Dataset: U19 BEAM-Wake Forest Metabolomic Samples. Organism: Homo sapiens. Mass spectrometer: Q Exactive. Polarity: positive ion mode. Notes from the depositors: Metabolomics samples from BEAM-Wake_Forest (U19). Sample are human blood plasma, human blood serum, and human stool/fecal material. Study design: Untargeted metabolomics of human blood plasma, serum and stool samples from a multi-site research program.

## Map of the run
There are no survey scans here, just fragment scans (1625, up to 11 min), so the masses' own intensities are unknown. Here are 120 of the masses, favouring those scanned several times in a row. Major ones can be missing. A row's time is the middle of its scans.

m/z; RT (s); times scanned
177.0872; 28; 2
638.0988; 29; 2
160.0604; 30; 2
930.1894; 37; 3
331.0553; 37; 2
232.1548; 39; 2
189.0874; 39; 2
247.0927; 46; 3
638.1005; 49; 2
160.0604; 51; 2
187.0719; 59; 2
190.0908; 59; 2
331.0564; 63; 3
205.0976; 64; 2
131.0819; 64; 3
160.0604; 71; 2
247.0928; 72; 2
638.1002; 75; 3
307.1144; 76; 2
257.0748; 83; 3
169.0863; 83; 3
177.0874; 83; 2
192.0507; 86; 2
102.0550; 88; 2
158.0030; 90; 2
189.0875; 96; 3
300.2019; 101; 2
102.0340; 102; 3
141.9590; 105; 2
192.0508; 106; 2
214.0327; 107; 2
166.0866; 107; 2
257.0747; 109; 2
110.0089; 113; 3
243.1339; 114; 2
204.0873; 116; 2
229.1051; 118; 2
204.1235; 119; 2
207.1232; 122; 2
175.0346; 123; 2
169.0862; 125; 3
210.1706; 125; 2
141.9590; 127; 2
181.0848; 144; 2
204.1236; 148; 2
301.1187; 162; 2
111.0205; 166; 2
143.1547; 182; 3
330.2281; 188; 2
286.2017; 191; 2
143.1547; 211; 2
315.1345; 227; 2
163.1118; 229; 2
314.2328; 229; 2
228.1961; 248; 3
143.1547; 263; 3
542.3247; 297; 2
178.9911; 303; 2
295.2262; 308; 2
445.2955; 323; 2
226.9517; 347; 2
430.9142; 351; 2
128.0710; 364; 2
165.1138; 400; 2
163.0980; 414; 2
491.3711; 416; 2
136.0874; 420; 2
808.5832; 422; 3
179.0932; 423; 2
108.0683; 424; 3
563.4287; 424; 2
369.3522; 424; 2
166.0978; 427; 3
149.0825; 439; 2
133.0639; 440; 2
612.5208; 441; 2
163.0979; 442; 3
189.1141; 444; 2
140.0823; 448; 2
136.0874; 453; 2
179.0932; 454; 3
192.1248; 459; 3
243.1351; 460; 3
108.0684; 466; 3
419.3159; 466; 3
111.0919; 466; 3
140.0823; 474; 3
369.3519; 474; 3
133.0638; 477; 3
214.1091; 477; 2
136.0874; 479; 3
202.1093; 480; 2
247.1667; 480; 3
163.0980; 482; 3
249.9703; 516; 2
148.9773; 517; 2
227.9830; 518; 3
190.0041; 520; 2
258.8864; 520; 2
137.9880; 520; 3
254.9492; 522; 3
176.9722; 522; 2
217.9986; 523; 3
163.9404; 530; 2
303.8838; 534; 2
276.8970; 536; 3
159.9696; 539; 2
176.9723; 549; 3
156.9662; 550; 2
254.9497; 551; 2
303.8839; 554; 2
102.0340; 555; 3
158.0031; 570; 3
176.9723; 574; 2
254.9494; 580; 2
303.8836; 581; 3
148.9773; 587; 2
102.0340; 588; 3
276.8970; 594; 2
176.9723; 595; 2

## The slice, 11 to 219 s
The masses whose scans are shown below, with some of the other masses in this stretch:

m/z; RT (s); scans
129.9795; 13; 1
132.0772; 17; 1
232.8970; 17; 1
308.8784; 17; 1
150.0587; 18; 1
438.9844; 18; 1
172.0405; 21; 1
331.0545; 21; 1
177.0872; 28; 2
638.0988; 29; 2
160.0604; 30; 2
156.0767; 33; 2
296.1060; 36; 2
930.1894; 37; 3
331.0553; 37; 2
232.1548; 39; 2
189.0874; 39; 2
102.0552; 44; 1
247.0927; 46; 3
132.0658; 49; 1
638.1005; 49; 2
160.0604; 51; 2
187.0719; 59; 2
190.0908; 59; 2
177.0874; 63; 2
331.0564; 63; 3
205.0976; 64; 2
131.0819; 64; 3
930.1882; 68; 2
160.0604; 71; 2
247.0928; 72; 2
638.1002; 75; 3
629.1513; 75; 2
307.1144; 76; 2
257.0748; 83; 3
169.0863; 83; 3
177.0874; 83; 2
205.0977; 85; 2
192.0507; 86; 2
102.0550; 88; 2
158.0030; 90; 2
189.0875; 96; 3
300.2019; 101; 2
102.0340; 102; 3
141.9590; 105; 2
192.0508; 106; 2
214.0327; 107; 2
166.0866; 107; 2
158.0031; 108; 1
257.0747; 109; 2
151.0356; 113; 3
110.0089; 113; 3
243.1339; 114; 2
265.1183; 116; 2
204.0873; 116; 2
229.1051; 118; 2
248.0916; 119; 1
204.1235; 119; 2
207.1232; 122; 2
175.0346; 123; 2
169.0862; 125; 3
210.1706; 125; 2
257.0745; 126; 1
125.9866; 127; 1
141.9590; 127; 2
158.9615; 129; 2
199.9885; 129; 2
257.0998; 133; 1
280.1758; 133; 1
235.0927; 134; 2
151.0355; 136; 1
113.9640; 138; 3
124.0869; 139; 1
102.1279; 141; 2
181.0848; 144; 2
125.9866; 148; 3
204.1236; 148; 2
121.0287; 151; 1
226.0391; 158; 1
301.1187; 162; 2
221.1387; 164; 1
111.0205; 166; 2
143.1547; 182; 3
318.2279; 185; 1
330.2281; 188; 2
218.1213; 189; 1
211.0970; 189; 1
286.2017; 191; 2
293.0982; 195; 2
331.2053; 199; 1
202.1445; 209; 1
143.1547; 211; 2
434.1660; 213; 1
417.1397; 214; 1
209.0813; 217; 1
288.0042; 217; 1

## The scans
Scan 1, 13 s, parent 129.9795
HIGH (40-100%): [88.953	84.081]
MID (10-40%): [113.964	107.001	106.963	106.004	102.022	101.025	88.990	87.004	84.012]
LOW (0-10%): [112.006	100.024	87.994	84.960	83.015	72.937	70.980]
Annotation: Reads as nickel adduct ion (NiC3H6NO+). Confidence 0.81.

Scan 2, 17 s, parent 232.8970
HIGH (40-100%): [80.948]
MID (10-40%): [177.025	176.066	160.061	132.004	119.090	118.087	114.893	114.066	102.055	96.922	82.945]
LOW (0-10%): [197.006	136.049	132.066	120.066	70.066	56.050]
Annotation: No confident match or formula.

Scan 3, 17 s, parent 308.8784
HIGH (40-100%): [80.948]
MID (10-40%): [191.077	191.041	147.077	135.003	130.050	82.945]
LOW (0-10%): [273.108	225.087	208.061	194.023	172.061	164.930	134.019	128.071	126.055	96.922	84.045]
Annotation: Low-mass fragments fit 84.045 C4H6NO+.

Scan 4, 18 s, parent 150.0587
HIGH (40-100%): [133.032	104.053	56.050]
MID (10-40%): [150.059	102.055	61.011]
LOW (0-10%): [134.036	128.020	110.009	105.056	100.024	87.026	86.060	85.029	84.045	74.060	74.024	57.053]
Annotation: Level 2: Methionine | C5H11NO2S | [M+H]+ | CSCCC(N)C(=O)O.
Peak assignments:
56.050 = C3H6N+
61.011 = C2H5S+
74.024 = C2H4NO2+
74.060 = C3H8NO+
84.045 = C4H6NO+
85.029 = C4H5O2+
87.026 = C4H7S+
102.055 = C4H8NO2+
104.053 = C4H10NS+
133.032 = C5H9O2S+
150.059 = precursor

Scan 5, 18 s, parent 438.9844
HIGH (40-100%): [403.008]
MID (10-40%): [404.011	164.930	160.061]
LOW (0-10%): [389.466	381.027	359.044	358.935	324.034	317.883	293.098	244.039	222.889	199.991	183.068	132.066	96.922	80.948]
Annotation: Mass differences fit HCl to 403.008. Low-mass fragments fit 160.061 C6H10NO4+, 132.066 C5H10NO3+.

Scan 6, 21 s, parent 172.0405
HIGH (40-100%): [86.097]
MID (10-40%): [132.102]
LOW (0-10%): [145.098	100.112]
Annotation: Comes out with scan 4, and the two masses fit one molecule, C5H11NO2S, as [M+H]+ there and [M+Na]+ here. That would make the ion C5H11NNaO2S+.

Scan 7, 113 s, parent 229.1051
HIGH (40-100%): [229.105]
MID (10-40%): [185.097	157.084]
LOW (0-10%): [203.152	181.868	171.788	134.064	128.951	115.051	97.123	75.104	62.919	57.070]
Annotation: Low-mass fragments fit 57.070 C4H9+.

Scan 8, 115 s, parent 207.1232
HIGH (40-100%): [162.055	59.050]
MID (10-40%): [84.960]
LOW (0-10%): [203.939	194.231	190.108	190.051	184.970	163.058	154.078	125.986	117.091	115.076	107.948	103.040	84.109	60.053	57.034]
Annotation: Low-mass fragments fit 117.091 C6H13O2+, 115.076 C6H11O2+, 59.050 C3H7O+.

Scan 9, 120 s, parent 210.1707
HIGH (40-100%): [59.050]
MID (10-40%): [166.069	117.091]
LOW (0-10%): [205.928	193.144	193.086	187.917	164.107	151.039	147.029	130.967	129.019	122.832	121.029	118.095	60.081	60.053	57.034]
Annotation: Likely formula C9H20O4 ([M+NH4]+, ion C9H24NO4+). This scan alone may not settle the call. Confidence 0.77.
Peak assignments:
57.034 = C3H5O+
59.050 = C3H7O+
117.091 = C6H13O2+
193.144 = C9H21O4+

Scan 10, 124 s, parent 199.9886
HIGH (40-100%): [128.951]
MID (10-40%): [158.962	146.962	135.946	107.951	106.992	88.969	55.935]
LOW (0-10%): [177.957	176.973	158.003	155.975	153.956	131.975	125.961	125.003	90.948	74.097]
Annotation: Likely inorganic or metal-containing ion. Confidence 0.80.

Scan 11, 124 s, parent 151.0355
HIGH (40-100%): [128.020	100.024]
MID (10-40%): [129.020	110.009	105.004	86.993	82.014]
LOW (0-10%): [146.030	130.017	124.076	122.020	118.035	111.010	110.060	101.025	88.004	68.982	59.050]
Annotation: Reads as magnesium adduct ion (MgC5H7N2O2+). Confidence 0.79.

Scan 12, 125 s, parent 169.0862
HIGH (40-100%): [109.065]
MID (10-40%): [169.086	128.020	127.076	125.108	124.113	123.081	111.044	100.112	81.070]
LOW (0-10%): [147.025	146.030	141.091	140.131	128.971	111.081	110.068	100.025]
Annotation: Likely formula C9H12O3 ([M+H]+, ion C9H13O3+). Confidence 0.85.
Peak assignments:
81.070 = C6H9+
109.065 = C7H9O+
111.044 = C6H7O2+
111.081 = C7H11O+
123.081 = C8H11O+
127.076 = C7H11O2+
141.091 = C8H13O2+
169.086 = precursor

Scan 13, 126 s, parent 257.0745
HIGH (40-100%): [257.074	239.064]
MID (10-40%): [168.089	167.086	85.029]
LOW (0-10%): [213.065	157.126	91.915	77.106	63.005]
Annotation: Tentatively Ethylenediaminetriacetic acid, O=C(O)CNCCN(CC(=O)O)CC(=O)O (C8H14N2O6, [M+Na]+). This scan alone may not settle the call. Confidence 0.68.
Peak assignments:
85.029 = C4H5O2+
239.064 = C8H12N2NaO5+
257.074 = precursor
Chance of each structure for C8H14N2O6 [M+Na]+:
Ethylenediaminetriacetic acid, O=C(O)CNCCN(CC(=O)O)CC(=O)O: 0.68
not listed: 0.32

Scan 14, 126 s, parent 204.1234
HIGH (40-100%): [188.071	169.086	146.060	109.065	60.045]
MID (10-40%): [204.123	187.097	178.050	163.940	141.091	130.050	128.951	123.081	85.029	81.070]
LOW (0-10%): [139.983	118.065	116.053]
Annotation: The ion is C9H18NO4+. This scan alone may not settle the call. Confidence 0.98.
Peak assignments:
60.045 = C2H6NO+
81.070 = C6H9+
85.029 = C4H5O2+
109.065 = C7H9O+
118.065 = C8H8N+
123.081 = C8H11O+
130.050 = C5H8NO3+
141.091 = C8H13O2+
169.086 = C9H13O3+
187.097 = C9H15O4+
204.123 = precursor

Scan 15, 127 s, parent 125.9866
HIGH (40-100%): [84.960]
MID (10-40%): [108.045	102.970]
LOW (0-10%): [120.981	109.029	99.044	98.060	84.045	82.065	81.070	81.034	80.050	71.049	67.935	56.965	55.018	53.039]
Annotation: Reads as calcium adduct ion (CaC3H4NO2+). Confidence 0.65.

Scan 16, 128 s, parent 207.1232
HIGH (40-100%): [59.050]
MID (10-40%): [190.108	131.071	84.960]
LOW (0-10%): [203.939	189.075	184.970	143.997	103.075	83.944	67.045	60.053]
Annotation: Likely formula C9H18O5 ([M+H]+, ion C9H19O5+). Confidence 0.82.
Peak assignments:
59.050 = C3H7O+
103.075 = C5H11O2+
131.071 = C6H11O3+
Chance of each structure for C9H18O5 [M+H]+:
COCCOCCOCCOC(C)=O: 0.10
not listed: 0.90

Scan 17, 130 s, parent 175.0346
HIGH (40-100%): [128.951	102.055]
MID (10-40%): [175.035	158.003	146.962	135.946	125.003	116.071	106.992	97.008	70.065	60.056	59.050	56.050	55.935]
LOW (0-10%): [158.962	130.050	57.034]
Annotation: Likely inorganic or metal-containing ion. This scan alone may not settle the call. Confidence 0.78.

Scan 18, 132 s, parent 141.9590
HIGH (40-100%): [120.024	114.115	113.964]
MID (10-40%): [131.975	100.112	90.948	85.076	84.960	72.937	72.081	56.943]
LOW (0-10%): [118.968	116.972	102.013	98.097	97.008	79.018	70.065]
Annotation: Reads as iron adduct ion (FeC3H4NO2+). Confidence 0.97.

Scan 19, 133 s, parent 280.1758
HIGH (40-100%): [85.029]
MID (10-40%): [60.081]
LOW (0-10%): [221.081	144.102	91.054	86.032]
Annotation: Tentative composition C12H26NO6+. Confidence 0.73.
Peak assignments:
60.081 = C3H10N+
85.029 = C4H5O2+
91.054 = C7H7+

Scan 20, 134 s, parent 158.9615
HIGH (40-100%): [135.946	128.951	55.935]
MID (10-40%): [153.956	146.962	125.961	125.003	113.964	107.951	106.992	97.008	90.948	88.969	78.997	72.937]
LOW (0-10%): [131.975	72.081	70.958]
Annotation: Likely salt cluster ion. Confidence 0.80.

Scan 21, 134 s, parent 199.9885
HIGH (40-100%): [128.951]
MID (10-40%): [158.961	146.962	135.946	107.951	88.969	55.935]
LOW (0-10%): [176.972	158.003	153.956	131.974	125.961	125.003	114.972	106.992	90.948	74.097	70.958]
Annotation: Likely inorganic or metal-containing ion. Confidence 0.80.

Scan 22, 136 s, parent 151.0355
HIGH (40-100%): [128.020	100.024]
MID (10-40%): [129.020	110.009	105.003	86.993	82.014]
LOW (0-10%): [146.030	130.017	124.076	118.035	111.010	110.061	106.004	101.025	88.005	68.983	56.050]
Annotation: Reads as magnesium adduct ion (MgC5H7N2O2+). Confidence 0.79.

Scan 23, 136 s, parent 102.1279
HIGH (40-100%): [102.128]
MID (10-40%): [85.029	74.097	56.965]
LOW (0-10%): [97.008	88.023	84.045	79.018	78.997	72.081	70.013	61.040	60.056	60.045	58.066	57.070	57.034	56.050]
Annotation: Likely formula C6H15N ([M+H]+, ion C6H16N+).

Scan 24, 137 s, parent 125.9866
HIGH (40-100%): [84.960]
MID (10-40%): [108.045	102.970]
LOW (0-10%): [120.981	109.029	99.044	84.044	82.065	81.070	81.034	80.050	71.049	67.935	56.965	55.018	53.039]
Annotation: Reads as calcium adduct ion (CaC3H4NO2+). Confidence 0.65.

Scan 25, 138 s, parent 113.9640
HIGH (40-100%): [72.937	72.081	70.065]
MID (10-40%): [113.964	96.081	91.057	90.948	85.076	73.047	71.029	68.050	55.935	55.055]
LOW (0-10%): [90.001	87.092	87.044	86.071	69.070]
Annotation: Reads as iron adduct ion (FeC2H4NO+). This scan alone may not settle the call. Confidence 0.95.

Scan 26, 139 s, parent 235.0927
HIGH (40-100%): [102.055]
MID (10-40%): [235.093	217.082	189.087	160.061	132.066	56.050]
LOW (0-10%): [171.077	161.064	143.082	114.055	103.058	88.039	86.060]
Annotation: [M+H]+ of C8H14N2O6, probably Ethylenediaminetriacetic acid, O=C(O)CNCCN(CC(=O)O)CC(=O)O. Confidence 0.71.
Peak assignments:
56.050 = C3H6N+
102.055 = C4H8NO2+ from *CCNCC(=O)O
132.066 = C5H10NO3+
160.061 = C6H10NO4+ from *CCN(CC(=O)O)CC(=O)O
189.087 = C7H13N2O4+
217.082 = C8H13N2O5+
235.093 = precursor
Chance of each structure for C8H14N2O6 [M+H]+:
Ethylenediaminetriacetic acid, O=C(O)CNCCN(CC(=O)O)CC(=O)O: 0.71
not listed: 0.29

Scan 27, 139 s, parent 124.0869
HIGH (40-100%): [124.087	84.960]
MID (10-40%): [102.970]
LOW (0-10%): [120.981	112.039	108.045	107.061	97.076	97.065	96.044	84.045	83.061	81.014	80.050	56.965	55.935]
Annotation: Tentative composition C6H10N3+. The call may need more than this one scan. Some main peaks are unassigned, so the spectrum may be mixed.

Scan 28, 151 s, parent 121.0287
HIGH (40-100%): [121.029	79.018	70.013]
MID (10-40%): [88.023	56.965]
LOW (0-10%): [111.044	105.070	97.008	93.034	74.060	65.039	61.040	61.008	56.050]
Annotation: Tentatively Salicylic acid, O=C(O)c1ccccc1O (C7H6O3, [M+H-H2O]+).

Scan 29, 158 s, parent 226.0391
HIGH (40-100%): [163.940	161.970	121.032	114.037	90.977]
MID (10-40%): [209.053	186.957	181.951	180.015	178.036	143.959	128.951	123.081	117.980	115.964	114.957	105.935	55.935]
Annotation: Likely formula C7H15NOS3 ([M+H]+, ion C7H16NOS3+). Some main peaks are unassigned, so the spectrum may be mixed.

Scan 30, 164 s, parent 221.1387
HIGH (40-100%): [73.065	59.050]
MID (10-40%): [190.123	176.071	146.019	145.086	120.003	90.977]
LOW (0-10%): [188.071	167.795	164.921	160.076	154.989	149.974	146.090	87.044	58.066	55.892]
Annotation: Tentative composition C10H21O5+. Confidence 0.77.
Peak assignments:
59.050 = C3H7O+
73.065 = C4H9O+
87.044 = C4H7O2+
145.086 = C7H13O3+

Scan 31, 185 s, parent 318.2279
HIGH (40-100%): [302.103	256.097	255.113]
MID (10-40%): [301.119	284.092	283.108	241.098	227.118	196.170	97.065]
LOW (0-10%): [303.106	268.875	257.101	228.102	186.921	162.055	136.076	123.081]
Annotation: The ion is C16H32NO5+. This scan alone may not settle the call. Some main peaks are unassigned, so the spectrum may be mixed.

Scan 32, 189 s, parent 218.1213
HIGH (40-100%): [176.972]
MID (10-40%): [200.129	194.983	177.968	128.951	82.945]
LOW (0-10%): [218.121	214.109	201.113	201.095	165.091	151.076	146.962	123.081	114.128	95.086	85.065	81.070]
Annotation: The ion is C10H20NO2S+. This scan alone may not settle the call. Some main peaks are unassigned, so the spectrum may be mixed.

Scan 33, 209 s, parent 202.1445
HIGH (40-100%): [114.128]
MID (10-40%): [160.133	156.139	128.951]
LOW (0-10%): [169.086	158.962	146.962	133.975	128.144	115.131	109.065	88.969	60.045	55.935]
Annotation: Tentatively N-Acetylaminooctanoic acid, CCCCCCC(NC(C)=O)C(=O)O (C10H19NO3, [M+H]+). Confidence 0.70.
Peak assignments:
60.045 = C2H6NO+
114.128 = C7H16N+
128.144 = C8H18N+
156.139 = C9H18NO+
160.133 = C8H18NO2+
Chance of each structure for C10H19NO3 [M+H]+:
N-Acetylaminooctanoic acid, CCCCCCC(NC(C)=O)C(=O)O: 0.70
not listed: 0.30

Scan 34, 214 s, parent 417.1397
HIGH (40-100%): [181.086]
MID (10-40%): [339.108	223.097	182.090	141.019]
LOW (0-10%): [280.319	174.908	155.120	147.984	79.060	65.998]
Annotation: Likely formula C18H24O11 ([M+H]+, ion C18H25O11+). Confidence 0.86.
Peak assignments:
141.019 = C6H5O4+
181.086 = C10H13O3+
223.097 = C12H15O4+
339.108 = C16H19O8+
Chance of each structure for C18H24O11 [M+H]+:
COc1cc(CCC(=O)OC2OC(C(=O)O)C(O)C(O)C2O)cc(OC)c1OC (in silico): 0.14
not listed: 0.86

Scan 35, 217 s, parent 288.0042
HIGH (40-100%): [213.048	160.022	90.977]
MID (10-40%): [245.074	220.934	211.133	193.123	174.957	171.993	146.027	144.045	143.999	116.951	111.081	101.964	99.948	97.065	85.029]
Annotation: Low-mass fragments fit 85.029 C4H5O2+.

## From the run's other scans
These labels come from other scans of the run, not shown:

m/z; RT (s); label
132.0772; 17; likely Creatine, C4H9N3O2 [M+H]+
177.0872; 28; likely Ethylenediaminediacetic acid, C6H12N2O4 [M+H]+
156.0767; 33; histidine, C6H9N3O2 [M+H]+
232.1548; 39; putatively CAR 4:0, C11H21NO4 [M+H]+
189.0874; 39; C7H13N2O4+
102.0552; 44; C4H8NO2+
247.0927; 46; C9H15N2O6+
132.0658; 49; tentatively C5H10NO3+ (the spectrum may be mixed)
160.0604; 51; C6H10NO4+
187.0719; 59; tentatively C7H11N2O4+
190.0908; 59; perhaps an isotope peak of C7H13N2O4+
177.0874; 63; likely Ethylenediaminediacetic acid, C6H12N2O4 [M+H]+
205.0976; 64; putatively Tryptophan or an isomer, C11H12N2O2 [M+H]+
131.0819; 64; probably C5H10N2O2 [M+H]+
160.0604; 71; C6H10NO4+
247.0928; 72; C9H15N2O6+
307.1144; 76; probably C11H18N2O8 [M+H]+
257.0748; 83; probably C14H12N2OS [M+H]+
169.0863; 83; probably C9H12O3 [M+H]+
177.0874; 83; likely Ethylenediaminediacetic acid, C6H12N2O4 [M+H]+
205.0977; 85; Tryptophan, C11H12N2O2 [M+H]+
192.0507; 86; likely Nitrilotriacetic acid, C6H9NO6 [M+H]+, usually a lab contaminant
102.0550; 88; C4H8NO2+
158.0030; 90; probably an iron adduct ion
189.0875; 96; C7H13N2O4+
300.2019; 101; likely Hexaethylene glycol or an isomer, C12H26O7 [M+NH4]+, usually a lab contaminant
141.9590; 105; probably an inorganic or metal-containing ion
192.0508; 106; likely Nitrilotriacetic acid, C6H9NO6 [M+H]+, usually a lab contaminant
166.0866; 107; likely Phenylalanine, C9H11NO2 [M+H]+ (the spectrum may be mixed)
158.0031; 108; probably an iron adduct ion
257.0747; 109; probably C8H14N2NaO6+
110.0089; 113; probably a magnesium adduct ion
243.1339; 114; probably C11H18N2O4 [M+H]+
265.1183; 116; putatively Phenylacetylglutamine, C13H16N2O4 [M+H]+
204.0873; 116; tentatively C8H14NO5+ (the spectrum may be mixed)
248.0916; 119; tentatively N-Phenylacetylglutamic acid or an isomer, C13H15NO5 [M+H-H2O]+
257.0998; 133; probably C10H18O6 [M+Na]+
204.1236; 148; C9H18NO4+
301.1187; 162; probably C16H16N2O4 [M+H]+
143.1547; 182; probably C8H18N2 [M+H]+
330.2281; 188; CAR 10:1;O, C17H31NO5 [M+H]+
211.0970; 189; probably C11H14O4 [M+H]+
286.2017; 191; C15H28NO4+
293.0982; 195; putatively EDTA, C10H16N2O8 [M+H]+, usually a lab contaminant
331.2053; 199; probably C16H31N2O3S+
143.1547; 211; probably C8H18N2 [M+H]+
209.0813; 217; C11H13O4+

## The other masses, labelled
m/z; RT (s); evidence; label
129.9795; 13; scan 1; probably a nickel adduct ion
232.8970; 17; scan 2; not assigned
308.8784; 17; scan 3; not assigned
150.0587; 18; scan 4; putatively Methionine, C5H11NO2S [M+H]+
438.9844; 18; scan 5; not assigned
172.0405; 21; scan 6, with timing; probably [M+Na]+ of the molecule that gives 150.0587 (putatively Methionine)
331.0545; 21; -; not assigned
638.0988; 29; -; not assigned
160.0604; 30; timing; probably [M+H-NH3]+ of the molecule that gives 177.0872 (likely Ethylenediaminediacetic acid)
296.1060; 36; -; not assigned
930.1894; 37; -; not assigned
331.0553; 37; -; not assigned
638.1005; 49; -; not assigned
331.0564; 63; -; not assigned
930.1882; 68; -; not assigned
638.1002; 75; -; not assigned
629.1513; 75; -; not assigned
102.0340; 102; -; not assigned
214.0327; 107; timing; probably [M+Na]+ of the molecule that gives 192.0508 (likely Nitrilotriacetic acid), usually a lab contaminant
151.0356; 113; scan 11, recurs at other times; probably a magnesium adduct ion (perhaps background, or a peak's tail)
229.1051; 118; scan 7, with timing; probably [M+Na]+ of the molecule that gives 207.1232 (C9H18O5)
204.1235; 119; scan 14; probably C9H18NO4+
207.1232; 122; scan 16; probably C9H18O5 [M+H]+
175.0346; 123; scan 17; probably an inorganic or metal-containing ion
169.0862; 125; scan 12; probably C9H12O3 [M+H]+
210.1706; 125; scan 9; probably C9H20O4 [M+NH4]+
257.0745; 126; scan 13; tentatively Ethylenediaminetriacetic acid, C8H14N2O6 [M+Na]+
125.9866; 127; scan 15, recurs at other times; probably a calcium adduct ion (perhaps background, or a peak's tail)
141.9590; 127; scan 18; probably an iron adduct ion
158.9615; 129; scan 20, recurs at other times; probably a salt cluster ion (perhaps background, or a peak's tail)
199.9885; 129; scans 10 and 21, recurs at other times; probably an inorganic or metal-containing ion (perhaps background, or a peak's tail)
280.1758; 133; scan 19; tentatively C12H26NO6+
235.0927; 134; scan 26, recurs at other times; likely Ethylenediaminetriacetic acid, C8H14N2O6 [M+H]+ (perhaps background, or a peak's tail)
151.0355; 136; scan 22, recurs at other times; probably a magnesium adduct ion (perhaps background, or a peak's tail)
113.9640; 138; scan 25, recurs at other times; probably an iron adduct ion (perhaps background, or a peak's tail)
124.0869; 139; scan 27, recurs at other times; tentatively C6H10N3+ (the spectrum may be mixed) (perhaps background, or a peak's tail)
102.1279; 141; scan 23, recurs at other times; probably C6H15N [M+H]+ (perhaps background, or a peak's tail)
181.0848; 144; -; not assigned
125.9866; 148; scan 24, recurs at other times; probably a calcium adduct ion (perhaps background, or a peak's tail)
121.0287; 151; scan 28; tentatively Salicylic acid, C7H6O3 [M+H-H2O]+
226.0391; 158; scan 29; probably C7H15NOS3 [M+H]+ (the spectrum may be mixed)
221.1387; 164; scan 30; tentatively C10H21O5+
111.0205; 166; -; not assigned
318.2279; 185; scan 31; probably C16H32NO5+ (the spectrum may be mixed)
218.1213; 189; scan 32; probably C10H20NO2S+ (the spectrum may be mixed)
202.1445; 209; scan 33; tentatively N-Acetylaminooctanoic acid, C10H19NO3 [M+H]+
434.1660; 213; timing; probably [M+NH4]+ of the molecule that gives 417.1397 (C18H24O11)
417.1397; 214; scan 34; probably C18H24O11 [M+H]+
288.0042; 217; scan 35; not assigned

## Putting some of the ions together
- At 18 s, 2 masses probably come from one molecule, putatively Methionine (C5H11NO2S): 150.0587 [M+H]+ and 172.0405 [M+Na]+.
- At 28 s, 2 masses probably come from one molecule, likely Ethylenediaminediacetic acid (C6H12N2O4): 177.0872 [M+H]+ and 160.0604 [M+H-NH3]+.
- At 106 s, 2 masses probably come from one molecule, likely Nitrilotriacetic acid (C6H9NO6), usually a lab contaminant: 192.0508 [M+H]+ and 214.0327 [M+Na]+.
- At 122 s, 2 masses probably come from one molecule, C9H18O5: 207.1232 [M+H]+ and 229.1051 [M+Na]+.
- At 214 s, 2 masses probably come from one molecule, C18H24O11: 417.1397 [M+H]+ and 434.1660 [M+NH4]+.